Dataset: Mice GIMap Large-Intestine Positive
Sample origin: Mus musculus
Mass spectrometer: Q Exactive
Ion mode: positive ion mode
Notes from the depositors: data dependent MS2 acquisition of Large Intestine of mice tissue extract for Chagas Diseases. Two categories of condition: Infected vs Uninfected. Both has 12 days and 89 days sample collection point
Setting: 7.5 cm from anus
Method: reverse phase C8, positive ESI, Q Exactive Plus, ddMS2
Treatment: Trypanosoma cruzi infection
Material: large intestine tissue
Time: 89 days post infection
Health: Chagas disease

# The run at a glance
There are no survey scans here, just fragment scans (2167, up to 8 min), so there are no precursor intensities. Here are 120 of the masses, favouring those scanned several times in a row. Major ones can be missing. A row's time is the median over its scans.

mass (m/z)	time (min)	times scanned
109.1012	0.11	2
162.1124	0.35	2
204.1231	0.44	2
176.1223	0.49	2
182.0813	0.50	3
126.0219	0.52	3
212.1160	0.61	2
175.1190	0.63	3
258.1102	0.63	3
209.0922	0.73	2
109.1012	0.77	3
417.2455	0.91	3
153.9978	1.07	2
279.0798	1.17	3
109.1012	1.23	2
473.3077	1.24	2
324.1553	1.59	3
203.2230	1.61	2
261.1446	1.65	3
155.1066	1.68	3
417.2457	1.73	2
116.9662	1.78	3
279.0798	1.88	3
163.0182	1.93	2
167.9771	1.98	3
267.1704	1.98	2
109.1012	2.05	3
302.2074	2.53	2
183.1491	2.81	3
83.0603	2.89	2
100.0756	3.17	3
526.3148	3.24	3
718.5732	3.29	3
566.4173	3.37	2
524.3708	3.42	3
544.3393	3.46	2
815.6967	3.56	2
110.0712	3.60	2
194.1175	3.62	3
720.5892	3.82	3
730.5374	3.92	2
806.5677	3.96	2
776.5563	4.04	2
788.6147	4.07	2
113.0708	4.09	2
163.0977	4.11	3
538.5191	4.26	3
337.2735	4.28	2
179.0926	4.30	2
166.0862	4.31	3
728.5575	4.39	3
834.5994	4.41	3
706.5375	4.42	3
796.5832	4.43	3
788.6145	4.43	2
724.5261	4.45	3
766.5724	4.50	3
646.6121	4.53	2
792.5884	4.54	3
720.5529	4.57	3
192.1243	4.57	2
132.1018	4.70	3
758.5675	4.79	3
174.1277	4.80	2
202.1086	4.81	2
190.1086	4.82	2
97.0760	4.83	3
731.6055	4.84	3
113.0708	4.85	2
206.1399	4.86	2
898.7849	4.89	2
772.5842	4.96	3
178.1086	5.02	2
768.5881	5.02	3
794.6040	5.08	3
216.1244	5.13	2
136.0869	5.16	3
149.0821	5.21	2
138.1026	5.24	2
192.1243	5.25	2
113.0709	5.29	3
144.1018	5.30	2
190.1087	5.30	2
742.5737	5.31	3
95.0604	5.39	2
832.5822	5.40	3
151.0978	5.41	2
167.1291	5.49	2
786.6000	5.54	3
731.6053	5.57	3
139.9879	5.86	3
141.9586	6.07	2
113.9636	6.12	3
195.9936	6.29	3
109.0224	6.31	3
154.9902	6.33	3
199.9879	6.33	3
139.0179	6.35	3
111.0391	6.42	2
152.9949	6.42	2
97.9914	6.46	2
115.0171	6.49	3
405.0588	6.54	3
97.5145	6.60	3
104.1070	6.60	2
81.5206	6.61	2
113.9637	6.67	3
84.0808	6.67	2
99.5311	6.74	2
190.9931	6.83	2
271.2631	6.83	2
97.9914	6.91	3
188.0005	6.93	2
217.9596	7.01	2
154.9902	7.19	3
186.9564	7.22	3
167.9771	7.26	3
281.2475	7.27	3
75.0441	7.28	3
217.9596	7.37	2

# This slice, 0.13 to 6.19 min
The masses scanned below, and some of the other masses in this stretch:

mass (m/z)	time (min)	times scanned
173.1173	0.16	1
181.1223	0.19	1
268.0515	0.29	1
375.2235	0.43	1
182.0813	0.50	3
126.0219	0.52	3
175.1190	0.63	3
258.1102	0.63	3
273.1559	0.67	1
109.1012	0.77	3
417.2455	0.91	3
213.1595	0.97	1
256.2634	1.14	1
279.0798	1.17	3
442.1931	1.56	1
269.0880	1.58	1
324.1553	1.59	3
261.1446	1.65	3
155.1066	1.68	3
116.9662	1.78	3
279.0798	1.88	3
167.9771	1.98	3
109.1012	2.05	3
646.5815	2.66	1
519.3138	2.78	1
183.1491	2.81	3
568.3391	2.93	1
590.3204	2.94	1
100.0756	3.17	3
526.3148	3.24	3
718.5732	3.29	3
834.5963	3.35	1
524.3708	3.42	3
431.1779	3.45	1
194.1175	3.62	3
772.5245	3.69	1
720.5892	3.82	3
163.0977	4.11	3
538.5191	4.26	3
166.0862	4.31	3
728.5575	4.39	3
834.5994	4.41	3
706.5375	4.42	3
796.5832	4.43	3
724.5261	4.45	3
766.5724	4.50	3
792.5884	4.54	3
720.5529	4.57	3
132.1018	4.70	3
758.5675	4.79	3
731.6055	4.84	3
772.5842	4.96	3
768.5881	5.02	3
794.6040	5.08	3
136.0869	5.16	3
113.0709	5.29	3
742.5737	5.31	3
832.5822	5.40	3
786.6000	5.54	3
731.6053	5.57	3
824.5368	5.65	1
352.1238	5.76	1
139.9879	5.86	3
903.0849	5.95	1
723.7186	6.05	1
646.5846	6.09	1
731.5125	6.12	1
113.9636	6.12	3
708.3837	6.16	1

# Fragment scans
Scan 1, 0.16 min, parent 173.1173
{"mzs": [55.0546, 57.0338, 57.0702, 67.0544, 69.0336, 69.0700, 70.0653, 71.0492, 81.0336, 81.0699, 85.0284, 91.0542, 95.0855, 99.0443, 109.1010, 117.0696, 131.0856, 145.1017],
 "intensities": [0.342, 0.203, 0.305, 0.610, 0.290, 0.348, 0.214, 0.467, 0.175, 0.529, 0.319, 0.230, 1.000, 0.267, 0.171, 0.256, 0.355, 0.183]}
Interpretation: The ion is best explained as C9H17O3+.
Peaks: m/z 55.0546 C4H7+; m/z 57.0338 C3H5O+; m/z 57.0702 C4H9+; m/z 67.0544 C5H7+; m/z 69.0336 C4H5O+; m/z 69.0700 C5H9+; m/z 71.0492 C4H7O+; m/z 81.0336 C5H5O+; m/z 81.0699 C6H9+; m/z 85.0284 C4H5O2+; m/z 91.0542 C7H7+; m/z 95.0855 C7H11+; m/z 99.0443 C5H7O2+; m/z 109.1010 C8H13+

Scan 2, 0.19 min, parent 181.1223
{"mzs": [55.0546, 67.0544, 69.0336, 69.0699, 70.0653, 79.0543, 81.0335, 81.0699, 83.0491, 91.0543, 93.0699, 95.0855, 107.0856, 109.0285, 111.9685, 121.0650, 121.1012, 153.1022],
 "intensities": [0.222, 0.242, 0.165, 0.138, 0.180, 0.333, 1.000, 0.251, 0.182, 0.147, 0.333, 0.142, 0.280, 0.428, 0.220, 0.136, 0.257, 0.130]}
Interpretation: The ion is best explained as C11H17O2+.
Peaks: m/z 55.0546 C4H7+; m/z 67.0544 C5H7+; m/z 69.0336 C4H5O+; m/z 69.0699 C5H9+; m/z 79.0543 C6H7+; m/z 81.0335 C5H5O+; m/z 81.0699 C6H9+; m/z 83.0491 C5H7O+; m/z 91.0543 C7H7+; m/z 93.0699 C7H9+; m/z 95.0855 C7H11+; m/z 107.0856 C8H11+; m/z 109.0285 C6H5O2+; m/z 121.0650 C8H9O+; m/z 121.1012 C9H13+

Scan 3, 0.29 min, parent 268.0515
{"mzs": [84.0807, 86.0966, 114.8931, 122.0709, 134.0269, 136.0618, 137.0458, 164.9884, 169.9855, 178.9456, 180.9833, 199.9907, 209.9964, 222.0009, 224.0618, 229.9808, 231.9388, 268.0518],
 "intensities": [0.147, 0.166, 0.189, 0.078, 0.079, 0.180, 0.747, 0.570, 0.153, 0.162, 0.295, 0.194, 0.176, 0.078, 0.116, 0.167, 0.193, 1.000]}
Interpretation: Precursor loses CO2 to 224.0618. Small ions: 137.0458 C5H5N4O+, 136.0618 C5H6N5+. Often a marker: 136.0618 (protonated adenine); isomers are possible.

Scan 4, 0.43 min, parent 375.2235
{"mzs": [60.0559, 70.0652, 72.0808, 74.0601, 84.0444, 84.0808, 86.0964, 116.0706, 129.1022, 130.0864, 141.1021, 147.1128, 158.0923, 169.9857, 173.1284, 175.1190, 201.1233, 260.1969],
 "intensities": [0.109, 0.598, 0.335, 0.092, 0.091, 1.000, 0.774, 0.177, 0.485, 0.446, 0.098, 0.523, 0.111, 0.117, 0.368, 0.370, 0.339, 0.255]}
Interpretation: C16H31N4O6+; most likely C16H30N4O6 as [M+H]+. No structure assigned. Confidence 0.88.
Peaks: m/z 70.0652 C4H8N+; m/z 72.0808 C4H10N+; m/z 74.0601 C3H8NO+; m/z 84.0444 C4H6NO+; m/z 84.0808 C5H10N+; m/z 86.0964 C5H12N+; m/z 116.0706 C5H10NO2+; m/z 129.1022 C6H13N2O+; m/z 130.0864 C6H12NO2+; m/z 141.1021 C7H13N2O+; m/z 147.1128 C6H15N2O2+; m/z 158.0923 C6H12N3O2+; m/z 173.1284 C8H17N2O2+; m/z 175.1190 C6H15N4O2+; m/z 201.1233 C9H17N2O3+; m/z 260.1969 C12H26N3O3+
Ranked candidates for C16H30N4O6 [M+H]+: aspartylleucyllysine, CC(C)CC(NC(=O)C(N)CC(=O)O)C(=O)NC(CCCCN)C(=O)O (0.27); aspartylisoleucyllysine, CCC(C)C(NC(=O)C(N)CC(=O)O)C(=O)NC(CCCCN)C(=O)O (0.06); leucylaspartyllysine, CC(C)CC(N)C(=O)NC(CC(=O)O)C(=O)NC(CCCCN)C(=O)O (0.04); something else (0.63)

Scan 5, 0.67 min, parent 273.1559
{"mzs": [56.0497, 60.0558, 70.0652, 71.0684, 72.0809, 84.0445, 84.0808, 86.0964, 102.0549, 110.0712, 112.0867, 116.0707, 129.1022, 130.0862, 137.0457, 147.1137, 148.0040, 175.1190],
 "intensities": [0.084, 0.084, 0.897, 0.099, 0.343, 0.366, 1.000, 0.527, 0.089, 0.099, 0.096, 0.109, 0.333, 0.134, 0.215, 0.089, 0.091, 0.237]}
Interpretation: Best ion formula, uncertain: C11H21N4O4+. Confidence 0.66.
Peaks: m/z 56.0497 C3H6N+; m/z 70.0652 C4H8N+; m/z 72.0809 C4H10N+; m/z 84.0445 C4H6NO+; m/z 84.0808 C5H10N+; m/z 86.0964 C5H12N+; m/z 102.0549 C4H8NO2+; m/z 110.0712 C5H8N3+; m/z 112.0867 C5H10N3+; m/z 116.0707 C5H10NO2+; m/z 129.1022 C6H13N2O+; m/z 130.0862 C6H12NO2+; m/z 137.0457 C5H5N4O+; m/z 147.1137 C6H15N2O2+; m/z 175.1190 C6H15N4O2+

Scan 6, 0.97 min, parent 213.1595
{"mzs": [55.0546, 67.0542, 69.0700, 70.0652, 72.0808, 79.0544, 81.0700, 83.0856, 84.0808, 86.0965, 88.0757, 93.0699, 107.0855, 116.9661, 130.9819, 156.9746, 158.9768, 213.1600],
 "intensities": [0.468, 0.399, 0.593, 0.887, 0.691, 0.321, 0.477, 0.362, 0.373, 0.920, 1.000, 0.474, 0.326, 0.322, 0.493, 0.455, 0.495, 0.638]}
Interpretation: Ion formula C11H21N2O2+; adduct and structure open. Confidence 0.92.
Peaks: m/z 55.0546 C4H7+; m/z 67.0542 C5H7+; m/z 69.0700 C5H9+; m/z 70.0652 C4H8N+; m/z 72.0808 C4H10N+; m/z 79.0544 C6H7+; m/z 81.0700 C6H9+; m/z 83.0856 C6H11+; m/z 84.0808 C5H10N+; m/z 86.0965 C5H12N+; m/z 88.0757 C4H10NO+; m/z 93.0699 C7H9+; m/z 107.0855 C8H11+; m/z 213.1600 precursor

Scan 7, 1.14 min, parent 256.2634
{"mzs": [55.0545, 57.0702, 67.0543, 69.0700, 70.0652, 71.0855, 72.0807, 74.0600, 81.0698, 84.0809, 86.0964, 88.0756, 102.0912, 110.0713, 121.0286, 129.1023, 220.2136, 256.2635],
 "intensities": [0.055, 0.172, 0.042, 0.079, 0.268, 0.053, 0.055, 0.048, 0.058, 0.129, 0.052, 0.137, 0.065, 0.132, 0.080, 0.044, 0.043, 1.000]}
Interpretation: Ion formula C16H34NO+; adduct and structure open. Confidence 1.00.
Peaks: m/z 55.0545 C4H7+; m/z 57.0702 C4H9+; m/z 67.0543 C5H7+; m/z 69.0700 C5H9+; m/z 70.0652 C4H8N+; m/z 71.0855 C5H11+; m/z 72.0807 C4H10N+; m/z 74.0600 C3H8NO+; m/z 81.0698 C6H9+; m/z 84.0809 C5H10N+; m/z 86.0964 C5H12N+; m/z 88.0756 C4H10NO+; m/z 102.0912 C5H12NO+; m/z 256.2635 precursor
Ranked candidates for C16H33NO [M+H]+: Palmitamide, CCCCCCCCCCCCCCCC(N)=O (0.12); something else (0.88)

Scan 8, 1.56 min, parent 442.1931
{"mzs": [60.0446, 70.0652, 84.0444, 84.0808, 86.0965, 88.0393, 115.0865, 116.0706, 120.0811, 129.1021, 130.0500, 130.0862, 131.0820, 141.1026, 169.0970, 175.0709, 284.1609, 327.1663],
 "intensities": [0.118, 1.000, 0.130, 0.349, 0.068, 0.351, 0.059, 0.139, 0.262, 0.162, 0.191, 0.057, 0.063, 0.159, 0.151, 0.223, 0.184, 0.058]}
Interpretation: Small ions: 169.0970 C8H13N2O2+, 141.1026 C7H13N2O+, 131.0820 C5H11N2O2+, 130.0862 C6H12NO2+, 130.0500 C5H8NO3+, 129.1021 C6H13N2O+, 120.0811 C8H10N+, 116.0706 C5H10NO2+, 115.0865 C5H11N2O+, 88.0393 C3H6NO2+, 86.0965 C5H12N+, 84.0808 C5H10N+, 84.0444 C4H6NO+, 70.0652 C4H8N+, 60.0446 C2H6NO+. Often a marker: 120.0811 (phenylalanine immonium), 84.0808 (lysine or pipecolate immonium), 70.0652 (proline immonium); isomers are possible. Formula candidates: C18H28N5O8+, score 0.34.

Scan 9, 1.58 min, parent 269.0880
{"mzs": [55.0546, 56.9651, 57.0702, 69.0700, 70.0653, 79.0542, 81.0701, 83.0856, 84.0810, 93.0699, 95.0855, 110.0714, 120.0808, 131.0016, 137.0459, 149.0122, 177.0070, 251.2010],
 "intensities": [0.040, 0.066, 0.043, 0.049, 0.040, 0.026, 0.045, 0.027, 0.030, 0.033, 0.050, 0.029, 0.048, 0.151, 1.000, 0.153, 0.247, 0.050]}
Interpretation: [M+H]+ of C10H12N4O5; best candidate, uncertain: Inosine, O=c1nc[nH]c2c1ncn2C1OC(CO)C(O)C1O. Confidence 0.64.
Peaks: m/z 55.0546 C4H7+; m/z 57.0702 C4H9+; m/z 69.0700 C5H9+; m/z 81.0701 C6H9+; m/z 95.0855 C7H11+; m/z 120.0808 C8H10N+; m/z 137.0459 C5H5N4O+
Ranked candidates for C10H12N4O5 [M+H]+: Inosine, O=c1nc[nH]c2c1ncn2C1OC(CO)C(O)C1O (0.64); Allopurinol riboside, OCC1OC(n2ncc3c(O)ncnc32)C(O)C1O (0.21); something else (0.15)

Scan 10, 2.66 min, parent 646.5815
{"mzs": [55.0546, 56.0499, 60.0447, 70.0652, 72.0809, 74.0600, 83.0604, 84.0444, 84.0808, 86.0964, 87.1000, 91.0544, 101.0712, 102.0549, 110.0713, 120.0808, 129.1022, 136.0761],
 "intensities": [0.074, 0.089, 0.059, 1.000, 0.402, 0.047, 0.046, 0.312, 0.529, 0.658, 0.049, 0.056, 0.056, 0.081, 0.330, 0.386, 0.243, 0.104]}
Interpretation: Small ions: 136.0761 C8H10NO+, 129.1022 C6H13N2O+, 120.0808 C8H10N+, 110.0713 C5H8N3+, 102.0549 C4H8NO2+, 101.0712 C4H9N2O+, 91.0544 C7H7+, 86.0964 C5H12N+, 84.0808 C5H10N+, 84.0444 C4H6NO+, 72.0809 C4H10N+, 70.0652 C4H8N+, 60.0447 C2H6NO+, 56.0499 C3H6N+, 55.0546 C4H7+. Often a marker: 120.0808 (phenylalanine immonium), 110.0713 (histidine immonium), 86.0964 (leucine or isoleucine immonium); isomers are possible.

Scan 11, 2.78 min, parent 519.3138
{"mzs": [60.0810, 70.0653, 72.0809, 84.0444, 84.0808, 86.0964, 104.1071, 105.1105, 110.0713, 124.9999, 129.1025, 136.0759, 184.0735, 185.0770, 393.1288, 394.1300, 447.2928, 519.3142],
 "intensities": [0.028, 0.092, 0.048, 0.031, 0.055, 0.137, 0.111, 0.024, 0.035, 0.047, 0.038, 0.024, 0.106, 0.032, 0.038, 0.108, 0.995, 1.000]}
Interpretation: Small ions: 104.1071 C5H14NO+, 86.0964 C5H12N+, 84.0808 C5H10N+, 70.0653 C4H8N+.

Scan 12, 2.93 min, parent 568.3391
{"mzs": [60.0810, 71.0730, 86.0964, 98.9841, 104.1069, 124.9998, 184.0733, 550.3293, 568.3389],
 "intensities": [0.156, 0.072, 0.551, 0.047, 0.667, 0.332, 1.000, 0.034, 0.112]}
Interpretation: [M+H]+ of LPC 22:6, C30H50NO7P (rule-based lipid annotation).
Peaks: m/z 60.0810 C3H10N+; m/z 86.0964 C5H12N+; m/z 98.9841 H4O4P+; m/z 104.1069 C5H14NO+; m/z 124.9998 C2H6O4P+; m/z 184.0733 C5H15NO4P+; m/z 568.3389 precursor

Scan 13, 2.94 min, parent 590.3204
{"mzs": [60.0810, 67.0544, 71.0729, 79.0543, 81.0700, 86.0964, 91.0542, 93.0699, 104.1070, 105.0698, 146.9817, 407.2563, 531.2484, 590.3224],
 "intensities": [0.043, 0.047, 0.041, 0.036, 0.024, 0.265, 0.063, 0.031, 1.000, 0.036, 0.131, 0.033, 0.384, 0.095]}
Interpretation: Elutes with scan 12, and the two masses fit one molecule, C30H50NO7P, as [M+H]+ there and [M+Na]+ here. Tentatively the lipid LPC 22:6 (C30H50NO7P, [M+Na]+). Confidence 0.70.
Peaks: m/z 60.0810 C3H10N+; m/z 67.0544 C5H7+; m/z 86.0964 C5H12N+; m/z 91.0542 C7H7+; m/z 104.1070 C5H14NO+; m/z 146.9817 C2H5NaO4P+; m/z 531.2484 C27H41NaO7P+; m/z 590.3224 precursor

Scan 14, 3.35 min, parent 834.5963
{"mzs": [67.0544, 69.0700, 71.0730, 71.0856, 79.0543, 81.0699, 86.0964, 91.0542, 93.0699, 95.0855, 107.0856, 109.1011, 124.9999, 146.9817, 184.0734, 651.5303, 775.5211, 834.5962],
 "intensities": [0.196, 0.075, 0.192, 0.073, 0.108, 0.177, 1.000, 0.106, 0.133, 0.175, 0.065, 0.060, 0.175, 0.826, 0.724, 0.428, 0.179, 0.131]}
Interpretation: C46H86NNaO8P+; most likely C46H86NO8P as [M+Na]+. No structure assigned. Confidence 0.83.
Peaks: m/z 67.0544 C5H7+; m/z 69.0700 C5H9+; m/z 71.0856 C5H11+; m/z 79.0543 C6H7+; m/z 81.0699 C6H9+; m/z 86.0964 C5H12N+; m/z 91.0542 C7H7+; m/z 93.0699 C7H9+; m/z 95.0855 C7H11+; m/z 107.0856 C8H11+; m/z 109.1011 C8H13+; m/z 146.9817 C2H5NaO4P+; m/z 834.5962 precursor

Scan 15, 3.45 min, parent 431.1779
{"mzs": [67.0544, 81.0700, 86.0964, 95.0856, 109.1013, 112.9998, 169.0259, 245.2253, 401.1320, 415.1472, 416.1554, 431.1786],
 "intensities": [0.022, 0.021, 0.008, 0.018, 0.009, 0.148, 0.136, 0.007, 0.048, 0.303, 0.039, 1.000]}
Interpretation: Small ions: 95.0856 C7H11+, 81.0700 C6H9+, 67.0544 C5H7+. Formula candidates: C20H28N2NaO7+, score 0.13.

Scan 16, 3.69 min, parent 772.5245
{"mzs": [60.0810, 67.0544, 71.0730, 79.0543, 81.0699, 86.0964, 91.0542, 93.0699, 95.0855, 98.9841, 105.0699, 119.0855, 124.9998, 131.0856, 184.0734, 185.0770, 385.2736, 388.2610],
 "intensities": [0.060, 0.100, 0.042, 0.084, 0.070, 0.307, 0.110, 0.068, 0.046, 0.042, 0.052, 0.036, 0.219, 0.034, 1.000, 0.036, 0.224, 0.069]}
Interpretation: Ion formula C45H75NO7P+; adduct and structure open. A better scan would help confirm this. Confidence 0.91.
Peaks: m/z 60.0810 C3H10N+; m/z 67.0544 C5H7+; m/z 79.0543 C6H7+; m/z 81.0699 C6H9+; m/z 86.0964 C5H12N+; m/z 91.0542 C7H7+; m/z 93.0699 C7H9+; m/z 95.0855 C7H11+; m/z 98.9841 H4O4P+; m/z 105.0699 C8H9+; m/z 124.9998 C2H6O4P+; m/z 184.0734 C5H15NO4P+; m/z 385.2736 C25H37O3+; m/z 388.2610 C20H39NO4P+

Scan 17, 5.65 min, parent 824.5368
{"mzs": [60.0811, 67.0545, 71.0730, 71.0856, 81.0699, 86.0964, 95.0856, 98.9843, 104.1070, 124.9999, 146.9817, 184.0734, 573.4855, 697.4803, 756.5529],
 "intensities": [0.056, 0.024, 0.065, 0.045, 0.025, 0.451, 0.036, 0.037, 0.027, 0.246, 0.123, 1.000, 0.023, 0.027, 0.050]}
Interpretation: Best ion formula, uncertain: C43H80NNaO10P+. Another ion of the same compound would help confirm this. Confidence 0.59.
Peaks: m/z 60.0811 C3H10N+; m/z 71.0856 C5H11+; m/z 86.0964 C5H12N+; m/z 146.9817 C2H5NaO4P+

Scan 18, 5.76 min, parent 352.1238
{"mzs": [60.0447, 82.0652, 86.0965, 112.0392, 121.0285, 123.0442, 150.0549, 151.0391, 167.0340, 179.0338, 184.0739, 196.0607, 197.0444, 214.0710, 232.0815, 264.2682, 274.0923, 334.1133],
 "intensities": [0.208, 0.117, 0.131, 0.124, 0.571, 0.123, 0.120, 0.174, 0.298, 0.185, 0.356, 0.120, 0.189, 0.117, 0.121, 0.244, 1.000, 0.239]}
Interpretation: Precursor loses H2O to 334.1133. Small ions: 123.0442 C7H7O2+, 112.0392 C5H6NO2+, 86.0965 C5H12N+, 82.0652 C5H8N+, 60.0447 C2H6NO+.

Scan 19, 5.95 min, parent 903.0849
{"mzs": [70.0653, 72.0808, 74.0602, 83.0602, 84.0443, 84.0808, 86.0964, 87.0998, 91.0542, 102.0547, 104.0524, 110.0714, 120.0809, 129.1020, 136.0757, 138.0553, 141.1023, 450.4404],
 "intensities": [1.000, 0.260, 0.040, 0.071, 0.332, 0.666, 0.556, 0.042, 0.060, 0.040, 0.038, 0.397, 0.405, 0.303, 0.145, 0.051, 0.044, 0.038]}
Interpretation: Small ions: 138.0553 C7H8NO2+, 136.0757 C8H10NO+, 129.1020 C6H13N2O+, 120.0809 C8H10N+, 110.0714 C5H8N3+, 91.0542 C7H7+, 86.0964 C5H12N+, 84.0808 C5H10N+, 84.0443 C4H6NO+, 83.0602 C4H7N2+, 72.0808 C4H10N+, 70.0653 C4H8N+. Often a marker: 120.0809 (phenylalanine immonium), 110.0714 (histidine immonium), 86.0964 (leucine or isoleucine immonium); isomers are possible.

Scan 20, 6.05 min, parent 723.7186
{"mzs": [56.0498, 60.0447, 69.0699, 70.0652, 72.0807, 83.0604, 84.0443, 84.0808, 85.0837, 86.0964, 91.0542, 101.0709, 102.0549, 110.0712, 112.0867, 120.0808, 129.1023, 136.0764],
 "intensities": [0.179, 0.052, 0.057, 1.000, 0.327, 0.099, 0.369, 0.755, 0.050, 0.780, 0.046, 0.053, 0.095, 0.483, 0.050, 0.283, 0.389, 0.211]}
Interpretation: Small ions: 129.1023 C6H13N2O+, 120.0808 C8H10N+, 110.0712 C5H8N3+, 102.0549 C4H8NO2+, 101.0709 C4H9N2O+, 86.0964 C5H12N+, 84.0808 C5H10N+, 84.0443 C4H6NO+, 83.0604 C4H7N2+, 72.0807 C4H10N+, 70.0652 C4H8N+, 69.0699 C5H9+, 60.0447 C2H6NO+, 56.0498 C3H6N+. Often a marker: 120.0808 (phenylalanine immonium), 110.0712 (histidine immonium), 86.0964 (leucine or isoleucine immonium); isomers are possible.

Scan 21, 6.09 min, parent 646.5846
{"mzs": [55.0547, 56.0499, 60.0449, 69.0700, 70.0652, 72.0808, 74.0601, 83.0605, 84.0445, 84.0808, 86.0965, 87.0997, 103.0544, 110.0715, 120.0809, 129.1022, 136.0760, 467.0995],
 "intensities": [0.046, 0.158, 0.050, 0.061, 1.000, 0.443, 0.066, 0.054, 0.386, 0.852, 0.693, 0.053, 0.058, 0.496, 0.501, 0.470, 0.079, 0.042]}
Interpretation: Small ions: 136.0760 C8H10NO+, 129.1022 C6H13N2O+, 120.0809 C8H10N+, 110.0715 C5H8N3+, 103.0544 C8H7+, 86.0965 C5H12N+, 84.0808 C5H10N+, 84.0445 C4H6NO+, 83.0605 C4H7N2+, 74.0601 C3H8NO+, 72.0808 C4H10N+, 70.0652 C4H8N+, 69.0700 C5H9+, 56.0499 C3H6N+. Often a marker: 120.0809 (phenylalanine immonium), 110.0715 (histidine immonium), 86.0965 (leucine or isoleucine immonium); isomers are possible.

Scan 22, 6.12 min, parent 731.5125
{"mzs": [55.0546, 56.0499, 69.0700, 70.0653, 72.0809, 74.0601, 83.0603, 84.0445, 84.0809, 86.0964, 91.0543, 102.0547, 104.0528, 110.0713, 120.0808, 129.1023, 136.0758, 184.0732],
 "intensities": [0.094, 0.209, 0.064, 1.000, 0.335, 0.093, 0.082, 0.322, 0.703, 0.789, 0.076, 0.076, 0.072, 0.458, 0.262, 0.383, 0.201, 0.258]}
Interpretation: Small ions: 136.0758 C8H10NO+, 129.1023 C6H13N2O+, 120.0808 C8H10N+, 110.0713 C5H8N3+, 102.0547 C4H8NO2+, 91.0543 C7H7+, 86.0964 C5H12N+, 84.0809 C5H10N+, 84.0445 C4H6NO+, 83.0603 C4H7N2+, 74.0601 C3H8NO+, 72.0809 C4H10N+, 70.0653 C4H8N+, 69.0700 C5H9+, 56.0499 C3H6N+, 55.0546 C4H7+. Often a marker: 136.0758 (tyrosine immonium), 120.0808 (phenylalanine immonium), 110.0713 (histidine immonium); isomers are possible.

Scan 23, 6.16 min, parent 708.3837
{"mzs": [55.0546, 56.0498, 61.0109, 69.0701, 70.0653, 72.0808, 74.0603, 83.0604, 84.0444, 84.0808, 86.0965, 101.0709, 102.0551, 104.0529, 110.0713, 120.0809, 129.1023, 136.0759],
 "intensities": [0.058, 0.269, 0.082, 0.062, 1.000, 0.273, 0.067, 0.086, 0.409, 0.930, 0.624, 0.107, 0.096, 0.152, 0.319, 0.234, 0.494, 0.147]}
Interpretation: Small ions: 136.0759 C8H10NO+, 129.1023 C6H13N2O+, 120.0809 C8H10N+, 110.0713 C5H8N3+, 102.0551 C4H8NO2+, 101.0709 C4H9N2O+, 86.0965 C5H12N+, 84.0808 C5H10N+, 84.0444 C4H6NO+, 83.0604 C4H7N2+, 74.0603 C3H8NO+, 72.0808 C4H10N+, 70.0653 C4H8N+, 69.0701 C5H9+, 56.0498 C3H6N+, 55.0546 C4H7+. Often a marker: 120.0809 (phenylalanine immonium), 110.0713 (histidine immonium), 86.0965 (leucine or isoleucine immonium); isomers are possible.

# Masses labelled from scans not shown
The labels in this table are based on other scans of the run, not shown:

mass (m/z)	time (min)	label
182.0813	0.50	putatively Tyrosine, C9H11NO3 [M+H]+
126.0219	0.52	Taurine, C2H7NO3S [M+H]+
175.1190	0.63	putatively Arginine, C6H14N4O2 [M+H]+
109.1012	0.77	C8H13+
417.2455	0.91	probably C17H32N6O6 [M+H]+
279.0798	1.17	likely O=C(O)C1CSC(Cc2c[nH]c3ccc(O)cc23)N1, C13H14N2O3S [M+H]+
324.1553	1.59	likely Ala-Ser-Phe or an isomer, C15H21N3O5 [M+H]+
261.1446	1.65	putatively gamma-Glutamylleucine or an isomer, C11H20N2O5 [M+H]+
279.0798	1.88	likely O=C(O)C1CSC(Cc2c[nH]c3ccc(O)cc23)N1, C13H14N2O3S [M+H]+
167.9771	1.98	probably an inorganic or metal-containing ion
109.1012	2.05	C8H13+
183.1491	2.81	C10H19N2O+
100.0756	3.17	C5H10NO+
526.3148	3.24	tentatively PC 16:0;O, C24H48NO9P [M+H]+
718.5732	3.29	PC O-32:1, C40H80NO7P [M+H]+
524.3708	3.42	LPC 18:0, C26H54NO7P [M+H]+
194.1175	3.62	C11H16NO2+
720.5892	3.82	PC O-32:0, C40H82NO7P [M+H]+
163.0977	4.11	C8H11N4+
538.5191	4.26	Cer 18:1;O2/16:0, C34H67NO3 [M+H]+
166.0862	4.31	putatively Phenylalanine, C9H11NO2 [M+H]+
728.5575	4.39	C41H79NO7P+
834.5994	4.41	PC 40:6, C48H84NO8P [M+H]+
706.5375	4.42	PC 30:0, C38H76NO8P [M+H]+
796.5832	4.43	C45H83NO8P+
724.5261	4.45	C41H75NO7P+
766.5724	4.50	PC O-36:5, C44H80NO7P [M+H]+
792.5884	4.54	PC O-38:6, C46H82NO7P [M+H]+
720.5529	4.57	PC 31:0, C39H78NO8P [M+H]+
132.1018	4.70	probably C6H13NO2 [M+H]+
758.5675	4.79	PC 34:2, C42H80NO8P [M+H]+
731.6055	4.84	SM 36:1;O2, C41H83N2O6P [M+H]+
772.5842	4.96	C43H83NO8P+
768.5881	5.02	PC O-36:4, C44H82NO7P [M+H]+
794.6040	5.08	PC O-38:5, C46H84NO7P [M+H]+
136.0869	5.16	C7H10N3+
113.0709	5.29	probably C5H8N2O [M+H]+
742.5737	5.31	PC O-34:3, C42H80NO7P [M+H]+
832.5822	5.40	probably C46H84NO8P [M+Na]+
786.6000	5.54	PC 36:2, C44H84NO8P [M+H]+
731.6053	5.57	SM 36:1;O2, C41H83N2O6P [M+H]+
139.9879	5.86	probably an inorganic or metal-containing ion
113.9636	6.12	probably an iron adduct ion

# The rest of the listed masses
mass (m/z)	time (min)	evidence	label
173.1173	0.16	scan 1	C9H17O3+
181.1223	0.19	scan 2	C11H17O2+
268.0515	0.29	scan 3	no label
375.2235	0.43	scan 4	probably C16H30N4O6 [M+H]+
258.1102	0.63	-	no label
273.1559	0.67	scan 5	tentatively C11H21N4O4+
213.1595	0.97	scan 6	C11H21N2O2+
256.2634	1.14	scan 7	C16H34NO+
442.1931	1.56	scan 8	no label
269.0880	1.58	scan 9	tentatively Inosine, C10H12N4O5 [M+H]+
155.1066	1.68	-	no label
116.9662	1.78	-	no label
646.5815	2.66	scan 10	no label
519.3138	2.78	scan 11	no label
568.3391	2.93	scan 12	LPC 22:6, C30H50NO7P [M+H]+
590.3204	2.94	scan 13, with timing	probably [M+Na]+ of the molecule that gives 568.3391 (LPC 22:6)
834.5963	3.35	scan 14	probably C46H86NO8P [M+Na]+
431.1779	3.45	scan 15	no label
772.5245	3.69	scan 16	probably C45H75NO7P+
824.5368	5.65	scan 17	tentatively C43H80NNaO10P+
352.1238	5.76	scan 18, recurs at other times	no label (perhaps background, or a peak's tail)
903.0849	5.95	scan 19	no label
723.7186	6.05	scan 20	no label
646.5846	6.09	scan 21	no label
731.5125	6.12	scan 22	no label
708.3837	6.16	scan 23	no label

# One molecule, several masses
- At 2.93 min, 2 masses probably come from one molecule, LPC 22:6 (C30H50NO7P): 568.3391 [M+H]+ and 590.3204 [M+Na]+.